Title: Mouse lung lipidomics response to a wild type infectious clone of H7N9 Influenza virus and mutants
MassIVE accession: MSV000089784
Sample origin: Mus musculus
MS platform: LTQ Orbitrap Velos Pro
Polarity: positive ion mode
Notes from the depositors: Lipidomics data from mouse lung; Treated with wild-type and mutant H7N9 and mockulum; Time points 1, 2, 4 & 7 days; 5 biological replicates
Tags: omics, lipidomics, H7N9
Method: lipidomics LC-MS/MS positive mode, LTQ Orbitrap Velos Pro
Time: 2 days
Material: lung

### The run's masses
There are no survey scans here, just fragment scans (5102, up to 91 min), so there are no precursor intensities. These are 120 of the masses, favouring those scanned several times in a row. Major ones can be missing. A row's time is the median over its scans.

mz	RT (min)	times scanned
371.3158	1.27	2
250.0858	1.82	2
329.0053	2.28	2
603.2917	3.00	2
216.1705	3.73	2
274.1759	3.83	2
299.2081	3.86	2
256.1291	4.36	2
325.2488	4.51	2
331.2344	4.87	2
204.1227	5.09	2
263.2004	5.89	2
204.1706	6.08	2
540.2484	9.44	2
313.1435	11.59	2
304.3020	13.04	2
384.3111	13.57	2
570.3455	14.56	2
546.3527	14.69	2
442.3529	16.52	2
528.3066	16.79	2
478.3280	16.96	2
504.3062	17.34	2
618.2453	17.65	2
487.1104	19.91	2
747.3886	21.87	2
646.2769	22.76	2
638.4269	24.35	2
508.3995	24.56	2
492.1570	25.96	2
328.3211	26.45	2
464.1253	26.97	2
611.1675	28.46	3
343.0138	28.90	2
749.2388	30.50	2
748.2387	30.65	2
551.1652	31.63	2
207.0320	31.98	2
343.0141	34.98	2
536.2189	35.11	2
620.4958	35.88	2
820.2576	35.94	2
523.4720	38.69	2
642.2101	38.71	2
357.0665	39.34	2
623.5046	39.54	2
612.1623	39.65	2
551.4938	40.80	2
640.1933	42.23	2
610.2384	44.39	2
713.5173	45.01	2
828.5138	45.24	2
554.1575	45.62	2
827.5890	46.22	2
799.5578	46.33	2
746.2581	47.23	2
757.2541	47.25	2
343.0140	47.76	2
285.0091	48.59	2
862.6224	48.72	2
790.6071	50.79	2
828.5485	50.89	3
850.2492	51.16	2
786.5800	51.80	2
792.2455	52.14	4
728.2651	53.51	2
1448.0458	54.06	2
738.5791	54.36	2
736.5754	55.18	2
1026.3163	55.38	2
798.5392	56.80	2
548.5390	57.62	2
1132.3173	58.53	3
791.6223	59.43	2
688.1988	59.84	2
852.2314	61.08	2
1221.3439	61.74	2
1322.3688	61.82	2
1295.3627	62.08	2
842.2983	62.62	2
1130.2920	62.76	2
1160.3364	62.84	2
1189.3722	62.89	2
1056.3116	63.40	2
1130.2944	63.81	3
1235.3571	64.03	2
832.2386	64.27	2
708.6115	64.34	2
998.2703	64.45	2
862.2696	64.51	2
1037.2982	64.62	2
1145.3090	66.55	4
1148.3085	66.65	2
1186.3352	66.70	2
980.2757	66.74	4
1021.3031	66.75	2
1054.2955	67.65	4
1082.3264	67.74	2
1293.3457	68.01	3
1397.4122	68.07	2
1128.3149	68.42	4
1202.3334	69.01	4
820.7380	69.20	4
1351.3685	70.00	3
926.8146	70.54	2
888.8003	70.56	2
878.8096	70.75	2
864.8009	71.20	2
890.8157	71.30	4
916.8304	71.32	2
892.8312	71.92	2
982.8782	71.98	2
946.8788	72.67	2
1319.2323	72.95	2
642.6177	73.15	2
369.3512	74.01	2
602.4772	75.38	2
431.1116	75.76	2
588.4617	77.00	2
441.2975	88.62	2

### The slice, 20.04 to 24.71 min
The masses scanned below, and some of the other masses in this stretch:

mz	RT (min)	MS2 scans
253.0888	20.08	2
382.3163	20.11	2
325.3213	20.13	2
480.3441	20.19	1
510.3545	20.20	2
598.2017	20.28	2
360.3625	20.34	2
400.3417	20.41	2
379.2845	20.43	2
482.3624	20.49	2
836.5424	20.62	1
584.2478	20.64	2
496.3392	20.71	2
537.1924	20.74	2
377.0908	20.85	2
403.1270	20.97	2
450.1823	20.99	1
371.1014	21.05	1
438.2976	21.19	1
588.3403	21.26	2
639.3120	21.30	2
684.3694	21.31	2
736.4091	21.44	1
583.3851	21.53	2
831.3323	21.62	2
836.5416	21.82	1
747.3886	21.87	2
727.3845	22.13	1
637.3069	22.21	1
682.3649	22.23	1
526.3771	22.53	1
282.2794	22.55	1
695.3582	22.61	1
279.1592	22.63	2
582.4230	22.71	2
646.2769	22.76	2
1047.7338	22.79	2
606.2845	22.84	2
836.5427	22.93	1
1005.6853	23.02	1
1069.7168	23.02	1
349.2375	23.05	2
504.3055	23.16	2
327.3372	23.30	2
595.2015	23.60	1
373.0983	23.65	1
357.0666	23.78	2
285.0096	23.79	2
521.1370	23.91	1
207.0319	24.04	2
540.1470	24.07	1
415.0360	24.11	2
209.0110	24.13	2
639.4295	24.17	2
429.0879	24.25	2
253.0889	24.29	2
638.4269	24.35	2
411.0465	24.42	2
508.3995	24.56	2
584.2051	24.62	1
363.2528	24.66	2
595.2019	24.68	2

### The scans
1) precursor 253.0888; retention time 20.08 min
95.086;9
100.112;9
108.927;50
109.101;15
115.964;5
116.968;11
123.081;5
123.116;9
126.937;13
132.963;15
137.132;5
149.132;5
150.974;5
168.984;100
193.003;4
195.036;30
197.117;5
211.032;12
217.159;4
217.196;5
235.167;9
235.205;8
Low-mass fragments fit 149.132 C11H17+, 123.116 C9H15+, 109.101 C8H13+, 95.086 C7H11+. No confident formula. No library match.

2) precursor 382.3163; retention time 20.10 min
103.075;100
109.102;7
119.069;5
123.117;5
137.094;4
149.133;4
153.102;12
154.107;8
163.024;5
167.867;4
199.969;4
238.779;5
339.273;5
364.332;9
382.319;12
Low-mass fragments fit 109.102 C8H13+, 103.075 C5H11O2+. No confident formula. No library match.

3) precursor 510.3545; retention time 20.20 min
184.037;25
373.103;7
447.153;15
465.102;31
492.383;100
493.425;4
Tentative composition C25H53NO7P+. Some main peaks are unassigned, so the spectrum may be mixed.

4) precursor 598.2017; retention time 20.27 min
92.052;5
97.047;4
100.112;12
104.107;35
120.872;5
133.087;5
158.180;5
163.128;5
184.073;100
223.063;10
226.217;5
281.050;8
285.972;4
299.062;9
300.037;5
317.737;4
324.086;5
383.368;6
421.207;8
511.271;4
Low-mass fragments fit 104.107 C5H14NO+, 100.112 C6H14N+. No confident formula. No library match.

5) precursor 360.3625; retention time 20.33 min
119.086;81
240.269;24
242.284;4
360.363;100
Fragment formulas: 240.269 C16H34N+, 119.086 C9H11+. Tentatively (4-ethylphenyl)methyl-dimethyl-tetradecylazanium, CCCCCCCCCCCCCC[N+](C)(C)Cc1ccc(CC)cc1 or a related isomer (C25H46N, [M]+).
Possible structures for C25H46N [M]+ (probability):
- (4-ethylphenyl)methyl-dimethyl-tetradecylazanium, CCCCCCCCCCCCCC[N+](C)(C)Cc1ccc(CC)cc1 (0.37)
- none of these (0.63)

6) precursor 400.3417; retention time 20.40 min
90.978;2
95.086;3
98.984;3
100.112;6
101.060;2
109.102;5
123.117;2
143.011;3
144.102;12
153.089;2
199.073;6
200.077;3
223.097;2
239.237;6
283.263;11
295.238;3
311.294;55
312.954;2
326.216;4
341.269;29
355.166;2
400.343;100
Fragments: 341.269 C20H37O4+, 311.294 C20H39O2+, 283.263 C18H35O2+, 239.237 C16H31O+, 144.102 C7H14NO2+, 100.112 C6H14N+. The ion is C23H46NO4+.

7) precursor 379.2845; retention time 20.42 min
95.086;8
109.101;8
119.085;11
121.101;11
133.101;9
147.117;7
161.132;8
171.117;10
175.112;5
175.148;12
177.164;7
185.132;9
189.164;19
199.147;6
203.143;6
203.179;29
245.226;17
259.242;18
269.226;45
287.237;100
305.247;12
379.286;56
C23H39O4+; most likely C23H38O4 as [M+H]+. No structure assigned. Likely class: Glycerolipids.

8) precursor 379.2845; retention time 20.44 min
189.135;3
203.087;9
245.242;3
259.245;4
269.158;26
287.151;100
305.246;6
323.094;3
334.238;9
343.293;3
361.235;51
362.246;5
The ion is C23H39O4+. A better scan would help confirm this. Some main peaks are unassigned, so the spectrum may be mixed.

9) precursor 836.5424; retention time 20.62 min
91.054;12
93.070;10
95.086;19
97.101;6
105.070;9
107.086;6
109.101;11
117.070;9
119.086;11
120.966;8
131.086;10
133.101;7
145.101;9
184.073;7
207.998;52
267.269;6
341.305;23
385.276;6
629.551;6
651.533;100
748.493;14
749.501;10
PS 40:6, C46H78NO10P, [M+H]+; phosphatidylserine by its class-specific fragments.

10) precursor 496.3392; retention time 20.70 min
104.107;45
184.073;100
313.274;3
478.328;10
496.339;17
Fragment formulas: 184.073 C5H15NO4P+, 104.107 C5H14NO+. [M+H]+ of LPC 16:0, C24H50NO7P (rule-based lipid annotation). The spectrum gives chain length, not branching or attachment site.

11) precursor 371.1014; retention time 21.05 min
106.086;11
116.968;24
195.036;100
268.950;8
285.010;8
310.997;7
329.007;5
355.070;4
Reads as siloxane background ion. A better scan would help confirm this.

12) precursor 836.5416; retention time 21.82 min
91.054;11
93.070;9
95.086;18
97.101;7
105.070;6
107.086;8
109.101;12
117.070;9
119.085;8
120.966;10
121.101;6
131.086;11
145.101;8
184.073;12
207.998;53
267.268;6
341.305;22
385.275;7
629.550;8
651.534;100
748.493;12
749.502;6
Fragments: 748.493 C42H71NO8P+, 341.305 C21H41O3+, 131.086 C10H11+, 109.101 C8H13+, 95.086 C7H11+, 91.054 C7H7+. PS 40:6, C46H78NO10P, [M+H]+; phosphatidylserine by its class-specific fragments.

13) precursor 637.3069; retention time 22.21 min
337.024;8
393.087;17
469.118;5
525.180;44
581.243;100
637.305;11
Tentative formulas, best first: C29H49O15+ 0.69. The first would be C29H48O15 as [M+H]+. Assuming C29H49O15+: peaks explained: 581.243 C25H41O15+, 525.180 C21H33O15+, 469.118 C17H25O15+, 393.087 C11H21O15+. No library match.

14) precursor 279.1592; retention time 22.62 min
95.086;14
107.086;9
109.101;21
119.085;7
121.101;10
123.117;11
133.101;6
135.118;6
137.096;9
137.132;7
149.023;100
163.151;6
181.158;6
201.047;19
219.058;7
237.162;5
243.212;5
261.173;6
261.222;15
Assigned product ions: 149.023 C8H5O3+, 123.117 C9H15+, 109.101 C8H13+, 95.086 C7H11+. C16H23O4+; most likely C16H22O4 as [M+H]+. No structure assigned.

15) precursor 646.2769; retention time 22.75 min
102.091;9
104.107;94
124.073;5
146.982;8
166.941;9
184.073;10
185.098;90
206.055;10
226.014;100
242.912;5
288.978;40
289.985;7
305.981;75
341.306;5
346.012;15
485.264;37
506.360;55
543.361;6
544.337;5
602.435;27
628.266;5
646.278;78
Low-mass fragments fit 104.107 C5H14NO+, 102.091 C5H12NO+. No confident formula. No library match.

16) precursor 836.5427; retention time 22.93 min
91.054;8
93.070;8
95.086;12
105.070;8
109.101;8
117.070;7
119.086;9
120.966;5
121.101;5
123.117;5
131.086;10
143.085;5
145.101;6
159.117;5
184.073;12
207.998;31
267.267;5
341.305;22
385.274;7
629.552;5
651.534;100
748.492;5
Peaks explained: 341.305 C21H41O3+, 131.086 C10H11+, 119.086 C9H11+, 109.101 C8H13+, 95.086 C7H11+, 93.070 C7H9+. [M+H]+ of PS 40:6, C46H78NO10P (rule-based lipid annotation).

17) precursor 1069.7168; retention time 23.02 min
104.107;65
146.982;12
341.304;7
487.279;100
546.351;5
Assigned product ions: 146.982 C2H5NaO4P+, 104.107 C5H14NO+. The ion is C52H108N2NaO14P2+.

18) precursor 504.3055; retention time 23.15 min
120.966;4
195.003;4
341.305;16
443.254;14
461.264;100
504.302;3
Assigned product ions: 461.264 C21H43NaO7P+, 341.305 C21H41O3+. Lipid LPE 18:0 (C23H48NO7P, [M+Na]+), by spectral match.

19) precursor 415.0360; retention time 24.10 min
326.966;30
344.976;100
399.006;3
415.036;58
Reads as inorganic or metal-containing ion.

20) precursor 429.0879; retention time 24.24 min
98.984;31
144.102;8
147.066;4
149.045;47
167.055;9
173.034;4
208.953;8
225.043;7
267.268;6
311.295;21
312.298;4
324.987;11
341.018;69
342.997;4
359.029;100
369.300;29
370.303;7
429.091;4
Reads as siloxane background ion.

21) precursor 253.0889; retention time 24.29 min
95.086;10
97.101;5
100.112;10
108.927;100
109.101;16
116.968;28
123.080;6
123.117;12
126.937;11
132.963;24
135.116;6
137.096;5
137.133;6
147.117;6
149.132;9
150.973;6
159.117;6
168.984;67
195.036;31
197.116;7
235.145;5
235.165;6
Low-mass fragments fit 149.132 C11H17+, 135.116 C10H15+, 123.117 C9H15+, 109.101 C8H13+, 95.086 C7H11+. No confident formula. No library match.

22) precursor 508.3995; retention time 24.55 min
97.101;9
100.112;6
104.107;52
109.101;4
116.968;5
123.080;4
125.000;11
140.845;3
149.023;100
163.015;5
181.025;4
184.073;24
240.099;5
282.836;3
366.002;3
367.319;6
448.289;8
Low-mass fragments fit 104.107 C5H14NO+, 100.112 C6H14N+, 97.101 C7H13+. No confident formula. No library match.

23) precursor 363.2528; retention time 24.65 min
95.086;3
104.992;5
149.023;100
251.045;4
C22H35O4+; most likely C22H34O4 as [M+H]+. No structure assigned.
Possible structures for C22H34O4 [M+H]+ (probability):
- Diheptyl phthalate, CCCCCCCOC(=O)c1ccccc1C(=O)OCCCCCCC (0.09)
- 2-tetradecoxycarbonylbenzoic acid, CCCCCCCCCCCCCCOC(=O)c1ccccc1C(=O)O (0.05)
- Diisoheptyl phthalate, CC(C)CCCCOC(=O)c1ccccc1C(=O)OCCCCC(C)C (0.04)
- none of these (0.82)

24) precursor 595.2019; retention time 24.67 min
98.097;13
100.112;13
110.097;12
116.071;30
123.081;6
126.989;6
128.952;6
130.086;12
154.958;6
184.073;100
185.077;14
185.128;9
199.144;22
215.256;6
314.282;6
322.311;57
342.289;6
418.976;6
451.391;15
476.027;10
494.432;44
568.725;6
Low-mass fragments fit 130.086 C6H12NO2+, 116.071 C5H10NO2+, 110.097 C7H12N+, 100.112 C6H14N+, 98.097 C6H12N+. No confident formula. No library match.

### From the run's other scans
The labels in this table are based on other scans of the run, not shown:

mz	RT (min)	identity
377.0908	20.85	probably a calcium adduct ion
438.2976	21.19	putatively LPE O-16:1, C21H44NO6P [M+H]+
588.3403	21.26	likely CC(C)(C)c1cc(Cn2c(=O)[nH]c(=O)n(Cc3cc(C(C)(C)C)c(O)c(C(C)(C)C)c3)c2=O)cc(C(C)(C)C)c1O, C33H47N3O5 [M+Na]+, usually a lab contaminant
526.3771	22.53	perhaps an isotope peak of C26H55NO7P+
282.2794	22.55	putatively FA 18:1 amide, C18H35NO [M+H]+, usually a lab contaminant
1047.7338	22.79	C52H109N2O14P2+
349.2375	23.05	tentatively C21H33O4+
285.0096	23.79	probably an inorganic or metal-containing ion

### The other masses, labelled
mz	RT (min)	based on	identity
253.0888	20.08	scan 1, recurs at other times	unassigned (perhaps background, or a peak's tail)
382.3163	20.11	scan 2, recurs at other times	unassigned (perhaps background, or a peak's tail)
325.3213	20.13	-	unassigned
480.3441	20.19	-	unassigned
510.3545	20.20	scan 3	tentatively C25H53NO7P+ (the spectrum may be mixed)
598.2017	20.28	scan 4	unassigned
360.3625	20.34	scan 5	tentatively (4-ethylphenyl)methyl-dimethyl-tetradecylazanium or an isomer, C25H46N [M]+, usually a lab contaminant
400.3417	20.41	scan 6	C23H46NO4+
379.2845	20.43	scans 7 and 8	probably C23H38O4 [M+H]+
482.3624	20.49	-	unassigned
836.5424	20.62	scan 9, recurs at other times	PS 40:6, C46H78NO10P [M+H]+ (perhaps background, or a peak's tail)
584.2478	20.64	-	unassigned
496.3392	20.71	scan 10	LPC 16:0, C24H50NO7P [M+H]+
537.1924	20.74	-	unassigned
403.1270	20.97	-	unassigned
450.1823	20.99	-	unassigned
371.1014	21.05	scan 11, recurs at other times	probably a siloxane background ion (perhaps background, or a peak's tail)
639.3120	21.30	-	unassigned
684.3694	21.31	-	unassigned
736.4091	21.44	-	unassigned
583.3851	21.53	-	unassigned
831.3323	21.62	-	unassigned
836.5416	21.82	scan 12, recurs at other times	PS 40:6, C46H78NO10P [M+H]+ (perhaps background, or a peak's tail)
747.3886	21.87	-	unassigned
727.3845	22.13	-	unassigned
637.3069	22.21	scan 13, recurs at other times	unassigned (perhaps background, or a peak's tail)
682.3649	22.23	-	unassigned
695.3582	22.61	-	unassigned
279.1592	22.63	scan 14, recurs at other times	probably C16H22O4 [M+H]+ (perhaps background, or a peak's tail)
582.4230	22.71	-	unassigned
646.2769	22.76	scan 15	unassigned
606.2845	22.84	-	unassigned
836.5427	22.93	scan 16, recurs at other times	PS 40:6, C46H78NO10P [M+H]+ (perhaps background, or a peak's tail)
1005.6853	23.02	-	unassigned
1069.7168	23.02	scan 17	C52H108N2NaO14P2+
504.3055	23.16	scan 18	putatively LPE 18:0, C23H48NO7P [M+Na]+
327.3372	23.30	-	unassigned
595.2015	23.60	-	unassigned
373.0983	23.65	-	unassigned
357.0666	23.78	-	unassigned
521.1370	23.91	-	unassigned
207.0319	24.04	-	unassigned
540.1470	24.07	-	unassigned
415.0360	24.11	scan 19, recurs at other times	probably an inorganic or metal-containing ion (perhaps background, or a peak's tail)
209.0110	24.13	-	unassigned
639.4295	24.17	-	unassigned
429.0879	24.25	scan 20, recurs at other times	probably a siloxane background ion (perhaps background, or a peak's tail)
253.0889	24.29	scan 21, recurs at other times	unassigned (perhaps background, or a peak's tail)
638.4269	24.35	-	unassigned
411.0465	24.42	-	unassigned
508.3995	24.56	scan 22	unassigned
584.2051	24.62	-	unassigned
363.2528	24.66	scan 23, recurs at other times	probably C22H34O4 [M+H]+ (perhaps background, or a peak's tail)
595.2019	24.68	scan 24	unassigned